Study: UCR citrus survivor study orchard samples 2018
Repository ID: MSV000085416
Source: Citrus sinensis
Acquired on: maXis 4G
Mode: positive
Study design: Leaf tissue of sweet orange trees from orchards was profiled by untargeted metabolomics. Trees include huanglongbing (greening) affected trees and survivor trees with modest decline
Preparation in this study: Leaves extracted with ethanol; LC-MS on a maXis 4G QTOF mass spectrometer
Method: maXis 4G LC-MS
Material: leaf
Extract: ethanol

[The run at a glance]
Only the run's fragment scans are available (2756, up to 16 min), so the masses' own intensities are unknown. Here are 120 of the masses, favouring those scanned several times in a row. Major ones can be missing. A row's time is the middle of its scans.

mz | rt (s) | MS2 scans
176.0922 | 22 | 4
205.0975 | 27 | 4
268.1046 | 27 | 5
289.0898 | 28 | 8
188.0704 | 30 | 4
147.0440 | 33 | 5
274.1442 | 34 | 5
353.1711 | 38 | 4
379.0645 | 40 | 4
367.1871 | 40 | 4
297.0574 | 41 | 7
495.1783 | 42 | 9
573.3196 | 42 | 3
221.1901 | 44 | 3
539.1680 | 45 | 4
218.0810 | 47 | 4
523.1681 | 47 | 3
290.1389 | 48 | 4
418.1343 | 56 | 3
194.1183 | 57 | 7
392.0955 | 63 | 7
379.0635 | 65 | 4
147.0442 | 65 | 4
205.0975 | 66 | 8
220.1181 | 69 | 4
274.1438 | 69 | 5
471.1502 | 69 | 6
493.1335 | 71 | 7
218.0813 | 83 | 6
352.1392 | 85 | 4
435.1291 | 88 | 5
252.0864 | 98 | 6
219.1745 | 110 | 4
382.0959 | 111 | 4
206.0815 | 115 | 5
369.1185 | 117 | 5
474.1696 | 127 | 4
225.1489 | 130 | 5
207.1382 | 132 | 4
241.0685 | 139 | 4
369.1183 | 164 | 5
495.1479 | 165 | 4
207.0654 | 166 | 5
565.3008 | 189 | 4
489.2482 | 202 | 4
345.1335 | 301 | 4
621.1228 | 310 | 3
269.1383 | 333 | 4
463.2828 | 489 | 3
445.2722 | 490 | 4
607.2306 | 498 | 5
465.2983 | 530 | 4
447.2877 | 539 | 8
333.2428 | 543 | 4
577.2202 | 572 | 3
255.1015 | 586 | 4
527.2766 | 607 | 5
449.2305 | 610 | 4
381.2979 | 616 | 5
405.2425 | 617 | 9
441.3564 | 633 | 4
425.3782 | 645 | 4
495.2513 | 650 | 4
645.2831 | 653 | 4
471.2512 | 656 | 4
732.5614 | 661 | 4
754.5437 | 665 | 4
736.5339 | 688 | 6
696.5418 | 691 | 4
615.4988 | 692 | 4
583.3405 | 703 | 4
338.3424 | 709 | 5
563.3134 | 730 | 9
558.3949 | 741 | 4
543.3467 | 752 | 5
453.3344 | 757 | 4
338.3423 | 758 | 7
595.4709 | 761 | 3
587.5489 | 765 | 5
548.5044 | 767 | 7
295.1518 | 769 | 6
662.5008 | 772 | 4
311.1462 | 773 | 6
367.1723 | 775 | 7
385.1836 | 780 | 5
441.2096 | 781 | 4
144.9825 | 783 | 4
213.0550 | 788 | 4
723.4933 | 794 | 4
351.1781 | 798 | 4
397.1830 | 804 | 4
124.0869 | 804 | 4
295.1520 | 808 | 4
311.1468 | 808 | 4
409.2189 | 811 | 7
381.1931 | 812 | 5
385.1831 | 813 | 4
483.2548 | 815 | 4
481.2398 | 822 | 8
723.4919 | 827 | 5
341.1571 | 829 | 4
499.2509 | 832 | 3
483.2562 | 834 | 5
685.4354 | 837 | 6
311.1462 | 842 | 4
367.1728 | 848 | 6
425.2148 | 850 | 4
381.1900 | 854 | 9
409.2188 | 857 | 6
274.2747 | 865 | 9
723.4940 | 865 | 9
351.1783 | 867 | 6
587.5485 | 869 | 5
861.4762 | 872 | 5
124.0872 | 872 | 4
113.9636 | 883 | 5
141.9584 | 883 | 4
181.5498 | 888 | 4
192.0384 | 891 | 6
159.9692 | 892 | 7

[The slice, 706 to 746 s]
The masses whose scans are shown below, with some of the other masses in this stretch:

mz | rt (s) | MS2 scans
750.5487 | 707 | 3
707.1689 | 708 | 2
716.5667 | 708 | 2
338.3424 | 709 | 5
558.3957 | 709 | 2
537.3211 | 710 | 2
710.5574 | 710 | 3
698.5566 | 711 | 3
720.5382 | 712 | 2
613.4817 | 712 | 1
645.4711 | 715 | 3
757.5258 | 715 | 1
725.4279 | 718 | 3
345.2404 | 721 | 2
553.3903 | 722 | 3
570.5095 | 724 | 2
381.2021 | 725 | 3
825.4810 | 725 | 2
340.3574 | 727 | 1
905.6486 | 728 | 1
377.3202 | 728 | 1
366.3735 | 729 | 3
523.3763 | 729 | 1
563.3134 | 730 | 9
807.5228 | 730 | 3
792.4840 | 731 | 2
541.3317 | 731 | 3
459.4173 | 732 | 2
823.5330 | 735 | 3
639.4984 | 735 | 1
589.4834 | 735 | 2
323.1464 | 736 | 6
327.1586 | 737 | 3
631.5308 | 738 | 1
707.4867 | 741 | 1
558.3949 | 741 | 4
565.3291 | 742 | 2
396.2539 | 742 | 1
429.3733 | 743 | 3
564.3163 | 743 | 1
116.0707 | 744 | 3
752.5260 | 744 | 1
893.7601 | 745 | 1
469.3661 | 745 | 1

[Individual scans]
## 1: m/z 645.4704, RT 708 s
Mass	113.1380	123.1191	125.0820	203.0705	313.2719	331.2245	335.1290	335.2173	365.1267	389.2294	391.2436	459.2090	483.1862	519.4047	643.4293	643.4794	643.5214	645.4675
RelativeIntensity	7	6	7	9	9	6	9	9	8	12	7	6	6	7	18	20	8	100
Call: Ion formula probably C37H66NaO7+. This scan alone may not settle the call.

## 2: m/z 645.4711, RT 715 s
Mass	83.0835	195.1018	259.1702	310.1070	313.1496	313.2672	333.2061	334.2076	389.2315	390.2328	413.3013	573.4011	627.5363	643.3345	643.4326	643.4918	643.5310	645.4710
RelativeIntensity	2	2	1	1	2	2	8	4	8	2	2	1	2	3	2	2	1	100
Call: Ion formula probably C37H66NaO7+.

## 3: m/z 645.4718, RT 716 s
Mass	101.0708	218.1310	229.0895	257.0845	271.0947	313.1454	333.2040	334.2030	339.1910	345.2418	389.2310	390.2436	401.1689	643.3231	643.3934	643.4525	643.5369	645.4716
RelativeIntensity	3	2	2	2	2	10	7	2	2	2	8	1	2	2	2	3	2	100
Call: Ion formula probably C37H66NaO7+. This scan alone may not settle the call.

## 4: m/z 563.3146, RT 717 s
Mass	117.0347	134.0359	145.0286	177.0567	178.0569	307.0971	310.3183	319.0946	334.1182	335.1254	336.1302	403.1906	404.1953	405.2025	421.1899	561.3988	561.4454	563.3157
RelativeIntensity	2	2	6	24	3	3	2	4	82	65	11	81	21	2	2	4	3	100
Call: Formula candidates: C30H47N2O6S+, score 0.12.

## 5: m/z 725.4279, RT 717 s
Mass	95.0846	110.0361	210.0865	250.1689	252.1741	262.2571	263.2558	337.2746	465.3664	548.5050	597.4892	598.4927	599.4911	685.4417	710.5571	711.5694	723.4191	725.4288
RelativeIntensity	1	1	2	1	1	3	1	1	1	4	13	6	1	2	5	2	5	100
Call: Ion formula probably C42H61O10+. This scan alone may not settle the call.

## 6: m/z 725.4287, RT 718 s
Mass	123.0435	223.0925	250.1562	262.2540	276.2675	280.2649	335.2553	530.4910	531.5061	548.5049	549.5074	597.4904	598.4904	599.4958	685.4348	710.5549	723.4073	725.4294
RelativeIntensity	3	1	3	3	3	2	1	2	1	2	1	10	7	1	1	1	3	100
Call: Ion formula probably C42H61O10+. This scan alone may not settle the call.

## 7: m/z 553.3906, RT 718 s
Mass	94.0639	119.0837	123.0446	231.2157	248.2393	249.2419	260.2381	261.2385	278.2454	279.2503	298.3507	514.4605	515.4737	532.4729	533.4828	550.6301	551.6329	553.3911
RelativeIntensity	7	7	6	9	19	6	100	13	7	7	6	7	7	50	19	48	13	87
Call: Small ions: 123.0446 C7H7O2+.

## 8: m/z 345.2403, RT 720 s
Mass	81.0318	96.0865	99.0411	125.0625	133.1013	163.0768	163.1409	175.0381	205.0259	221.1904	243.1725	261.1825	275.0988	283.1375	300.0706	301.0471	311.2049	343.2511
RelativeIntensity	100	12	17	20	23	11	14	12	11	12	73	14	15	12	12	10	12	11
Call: Ion formula probably C20H34NaO3+.
Annotated peaks:
- 81.0318 = C3H6NaO+
- 99.0411 = C3H8NaO2+
- 133.1013 = C10H13+
- 221.1904 = C15H25O+
- 243.1725 = C15H24NaO+
- 261.1825 = C15H26NaO2+ (loss of C5H8O)

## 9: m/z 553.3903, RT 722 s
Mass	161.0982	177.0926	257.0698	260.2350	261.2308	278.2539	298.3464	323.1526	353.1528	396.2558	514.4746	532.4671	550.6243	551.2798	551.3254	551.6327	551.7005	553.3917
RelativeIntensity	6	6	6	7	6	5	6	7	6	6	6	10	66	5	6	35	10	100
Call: No annotation.

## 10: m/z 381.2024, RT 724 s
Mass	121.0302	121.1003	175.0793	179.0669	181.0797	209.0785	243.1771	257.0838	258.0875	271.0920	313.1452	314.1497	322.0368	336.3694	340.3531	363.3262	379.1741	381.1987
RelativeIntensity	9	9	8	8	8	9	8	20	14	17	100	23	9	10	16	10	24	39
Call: Ion formula probably C22H30NaO4+. This scan alone may not settle the call.

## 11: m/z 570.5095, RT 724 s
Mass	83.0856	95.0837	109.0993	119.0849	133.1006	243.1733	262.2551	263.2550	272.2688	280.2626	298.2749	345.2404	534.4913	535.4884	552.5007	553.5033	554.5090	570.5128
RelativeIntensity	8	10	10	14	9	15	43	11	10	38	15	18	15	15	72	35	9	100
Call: Ion formula C34H68NO5+; adduct and structure open. This scan alone may not settle the call.

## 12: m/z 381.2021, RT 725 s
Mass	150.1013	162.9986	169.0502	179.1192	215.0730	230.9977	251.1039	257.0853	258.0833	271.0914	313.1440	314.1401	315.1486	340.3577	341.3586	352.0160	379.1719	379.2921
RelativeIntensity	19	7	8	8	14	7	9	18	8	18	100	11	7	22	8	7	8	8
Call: Ion formula probably C22H30NaO4+. This scan alone may not settle the call.

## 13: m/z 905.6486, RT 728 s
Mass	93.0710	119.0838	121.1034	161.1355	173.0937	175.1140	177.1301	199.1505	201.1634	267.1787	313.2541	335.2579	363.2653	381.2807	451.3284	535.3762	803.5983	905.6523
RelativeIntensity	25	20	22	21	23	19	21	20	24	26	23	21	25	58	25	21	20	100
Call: No confident match or formula.

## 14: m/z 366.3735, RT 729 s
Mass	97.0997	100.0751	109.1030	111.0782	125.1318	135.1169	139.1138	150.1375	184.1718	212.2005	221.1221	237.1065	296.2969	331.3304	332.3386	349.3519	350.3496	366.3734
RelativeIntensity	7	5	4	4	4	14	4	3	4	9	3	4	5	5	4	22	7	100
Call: Ion formula probably C24H48NO+.

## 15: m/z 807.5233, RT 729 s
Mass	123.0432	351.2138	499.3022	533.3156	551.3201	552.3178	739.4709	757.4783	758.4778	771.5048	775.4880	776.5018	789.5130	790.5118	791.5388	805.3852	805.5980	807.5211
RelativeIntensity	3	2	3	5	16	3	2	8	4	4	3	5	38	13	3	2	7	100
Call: Mass differences fit H2O to 789.5130, 2 H2O to 771.5048.

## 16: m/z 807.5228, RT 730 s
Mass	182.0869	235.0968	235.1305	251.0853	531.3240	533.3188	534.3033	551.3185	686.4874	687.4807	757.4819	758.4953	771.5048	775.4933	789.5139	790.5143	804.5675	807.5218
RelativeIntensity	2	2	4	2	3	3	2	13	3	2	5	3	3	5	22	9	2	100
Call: Mass differences fit H2O to 789.5139, CH4O to 775.4933.

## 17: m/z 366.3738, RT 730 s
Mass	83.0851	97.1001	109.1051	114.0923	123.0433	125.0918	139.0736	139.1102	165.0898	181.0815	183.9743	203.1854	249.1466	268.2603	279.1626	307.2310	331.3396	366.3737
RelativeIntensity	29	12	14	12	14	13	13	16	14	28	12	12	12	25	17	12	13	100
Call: Ion formula probably C24H48NO+. Much of the strong signal is not assigned to this ion.

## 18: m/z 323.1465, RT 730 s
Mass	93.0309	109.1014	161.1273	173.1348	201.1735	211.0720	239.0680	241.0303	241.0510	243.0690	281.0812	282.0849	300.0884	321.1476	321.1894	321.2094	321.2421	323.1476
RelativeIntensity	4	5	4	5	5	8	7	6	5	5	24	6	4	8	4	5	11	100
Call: Ion formula probably C15H24NaO6+. The call may need more than this one scan.

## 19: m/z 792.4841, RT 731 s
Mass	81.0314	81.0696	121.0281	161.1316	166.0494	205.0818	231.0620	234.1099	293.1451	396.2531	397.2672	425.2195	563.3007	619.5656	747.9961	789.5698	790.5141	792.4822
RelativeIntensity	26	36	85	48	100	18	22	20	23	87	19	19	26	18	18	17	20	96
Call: Small ions: 81.0696 C6H9+.

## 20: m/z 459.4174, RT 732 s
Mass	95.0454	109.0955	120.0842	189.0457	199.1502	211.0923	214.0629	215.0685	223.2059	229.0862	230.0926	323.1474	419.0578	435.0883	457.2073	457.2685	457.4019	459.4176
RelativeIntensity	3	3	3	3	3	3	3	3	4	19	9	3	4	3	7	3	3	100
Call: No confident match or formula.

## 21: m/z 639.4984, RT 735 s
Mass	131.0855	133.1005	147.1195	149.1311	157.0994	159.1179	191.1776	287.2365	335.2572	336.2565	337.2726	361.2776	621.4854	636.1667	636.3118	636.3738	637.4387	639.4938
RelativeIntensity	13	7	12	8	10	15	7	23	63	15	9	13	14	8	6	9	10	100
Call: Mass differences fit H2O to 621.4854. Small ions: 133.1005 C10H13+, 131.0855 C10H11+.

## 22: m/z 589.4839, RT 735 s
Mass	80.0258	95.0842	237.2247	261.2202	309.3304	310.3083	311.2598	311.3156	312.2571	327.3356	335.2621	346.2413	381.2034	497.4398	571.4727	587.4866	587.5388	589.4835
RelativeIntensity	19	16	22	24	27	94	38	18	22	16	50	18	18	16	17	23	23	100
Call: Ion formula probably C37H65O5+. Much of the strong signal is not assigned to this ion.

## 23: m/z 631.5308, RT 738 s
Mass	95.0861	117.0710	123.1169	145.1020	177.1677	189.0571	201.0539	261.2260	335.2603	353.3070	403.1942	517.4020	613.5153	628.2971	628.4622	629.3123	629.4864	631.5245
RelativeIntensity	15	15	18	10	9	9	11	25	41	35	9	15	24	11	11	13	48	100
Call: Small ions: 145.1020 C11H13+, 123.1169 C9H15+, 95.0861 C7H11+.

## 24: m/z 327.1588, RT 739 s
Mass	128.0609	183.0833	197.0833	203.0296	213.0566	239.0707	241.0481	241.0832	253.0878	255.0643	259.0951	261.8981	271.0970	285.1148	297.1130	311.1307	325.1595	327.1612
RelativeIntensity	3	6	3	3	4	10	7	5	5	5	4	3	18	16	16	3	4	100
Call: Ion formula C20H23O4+; adduct and structure open. This scan alone may not settle the call.

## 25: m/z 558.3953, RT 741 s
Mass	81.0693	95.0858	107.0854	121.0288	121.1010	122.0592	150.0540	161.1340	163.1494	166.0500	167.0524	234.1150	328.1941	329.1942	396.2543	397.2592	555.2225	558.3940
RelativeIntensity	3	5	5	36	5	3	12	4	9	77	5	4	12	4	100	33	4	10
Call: Small ions: 121.1010 C9H13+, 107.0854 C8H11+, 95.0858 C7H11+.

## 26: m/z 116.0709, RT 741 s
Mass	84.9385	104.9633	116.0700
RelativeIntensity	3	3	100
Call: Ion formula C5H10NO2+; adduct and structure open. This scan alone may not settle the call.

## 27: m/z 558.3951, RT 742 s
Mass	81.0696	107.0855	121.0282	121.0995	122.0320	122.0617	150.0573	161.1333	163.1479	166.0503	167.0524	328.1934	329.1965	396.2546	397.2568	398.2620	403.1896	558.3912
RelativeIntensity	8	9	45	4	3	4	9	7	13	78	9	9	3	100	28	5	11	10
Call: Small ions: 163.1479 C12H19+, 161.1333 C12H17+, 107.0855 C8H11+, 81.0696 C6H9+.

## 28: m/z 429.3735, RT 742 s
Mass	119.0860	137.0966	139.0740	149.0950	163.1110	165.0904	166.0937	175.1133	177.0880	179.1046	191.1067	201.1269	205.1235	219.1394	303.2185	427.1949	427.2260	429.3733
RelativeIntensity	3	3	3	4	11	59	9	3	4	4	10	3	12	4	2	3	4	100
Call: Ion formula C29H49O2+; adduct and structure open. This scan alone may not settle the call.
Possible structures for C29H48O2 [M+H]+ (probability):
- Cc1c(C)c2c(c(C)c1O)C=CC(C)(CCCC(C)CCCC(C)CCCC(C)C)O2 24%
- C=C(C)C(CCC(C)CCCC(C)C)CCC1(C)CCc2c(C)c(O)c(C)c(C)c2O1 4%
- something else 72%
Annotated peaks:
- 119.0860 = C9H11+
- 137.0966 = C9H13O+
- 163.1110 = C11H15O+
- 165.0904 = C10H13O2+
- 191.1067 = C12H15O2+
- 201.1269 = C14H17O+
- 429.3733 = precursor

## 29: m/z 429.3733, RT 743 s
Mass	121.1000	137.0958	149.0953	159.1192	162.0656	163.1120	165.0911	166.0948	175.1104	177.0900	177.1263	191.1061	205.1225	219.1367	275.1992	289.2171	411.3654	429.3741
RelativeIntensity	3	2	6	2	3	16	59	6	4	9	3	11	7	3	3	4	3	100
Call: C29H49O2+; most likely C29H48O2 as [M+H]+. No structure assigned. Likely class: Prenol lipids.
Annotated peaks:
- 137.0958 = C9H13O+
- 149.0953 = C10H13O+
- 163.1120 = C11H15O+
- 165.0911 = C10H13O2+
- 191.1061 = C12H15O2+
- 205.1225 = C13H17O2+
- 275.1992 = C18H27O2+
- 289.2171 = C19H29O2+
- 429.3741 = precursor

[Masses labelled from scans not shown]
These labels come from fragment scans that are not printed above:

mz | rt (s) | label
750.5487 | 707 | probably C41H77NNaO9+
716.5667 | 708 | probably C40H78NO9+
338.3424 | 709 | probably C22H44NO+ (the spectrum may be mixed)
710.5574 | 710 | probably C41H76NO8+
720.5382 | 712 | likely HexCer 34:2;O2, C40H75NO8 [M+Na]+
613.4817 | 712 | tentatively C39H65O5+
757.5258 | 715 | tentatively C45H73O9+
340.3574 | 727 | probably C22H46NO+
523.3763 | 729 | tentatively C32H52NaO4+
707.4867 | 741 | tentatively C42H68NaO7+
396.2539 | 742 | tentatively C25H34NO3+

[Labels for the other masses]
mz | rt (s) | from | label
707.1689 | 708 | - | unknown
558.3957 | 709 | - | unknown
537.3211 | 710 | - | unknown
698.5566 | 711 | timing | probably [M+H]+ of the molecule that gives 720.5382 (likely HexCer 34:2;O2)
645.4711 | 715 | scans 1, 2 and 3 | tentatively C37H66NaO7+
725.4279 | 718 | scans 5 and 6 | tentatively C42H61O10+
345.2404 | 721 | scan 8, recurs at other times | tentatively C20H34NaO3+ (perhaps background, or a peak's tail)
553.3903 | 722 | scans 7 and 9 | unknown
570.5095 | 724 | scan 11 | probably C34H68NO5+
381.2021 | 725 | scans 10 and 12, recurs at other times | tentatively C22H30NaO4+ (perhaps background, or a peak's tail)
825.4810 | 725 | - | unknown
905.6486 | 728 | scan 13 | unknown
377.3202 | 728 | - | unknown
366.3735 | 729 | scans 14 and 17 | tentatively C24H48NO+
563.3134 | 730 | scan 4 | unknown
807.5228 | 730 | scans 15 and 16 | unknown
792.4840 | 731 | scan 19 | unknown
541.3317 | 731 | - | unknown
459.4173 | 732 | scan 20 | unknown
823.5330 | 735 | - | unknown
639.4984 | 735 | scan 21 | unknown
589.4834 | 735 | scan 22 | tentatively C37H65O5+ (the spectrum may be mixed)
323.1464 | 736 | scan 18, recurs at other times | tentatively C15H24NaO6+ (perhaps background, or a peak's tail)
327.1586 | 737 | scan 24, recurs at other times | probably C20H23O4+ (perhaps background, or a peak's tail)
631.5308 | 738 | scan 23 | unknown
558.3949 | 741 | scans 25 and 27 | unknown
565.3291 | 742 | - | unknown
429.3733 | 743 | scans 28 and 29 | probably C29H48O2 [M+H]+
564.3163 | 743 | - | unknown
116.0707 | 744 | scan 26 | probably C5H10NO2+
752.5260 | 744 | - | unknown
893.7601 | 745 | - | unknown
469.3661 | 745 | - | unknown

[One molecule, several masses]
- At 712 s, 2 masses probably come from one molecule, likely HexCer 34:2;O2 (C40H75NO8): 720.5382 [M+Na]+ and 698.5566 [M+H]+.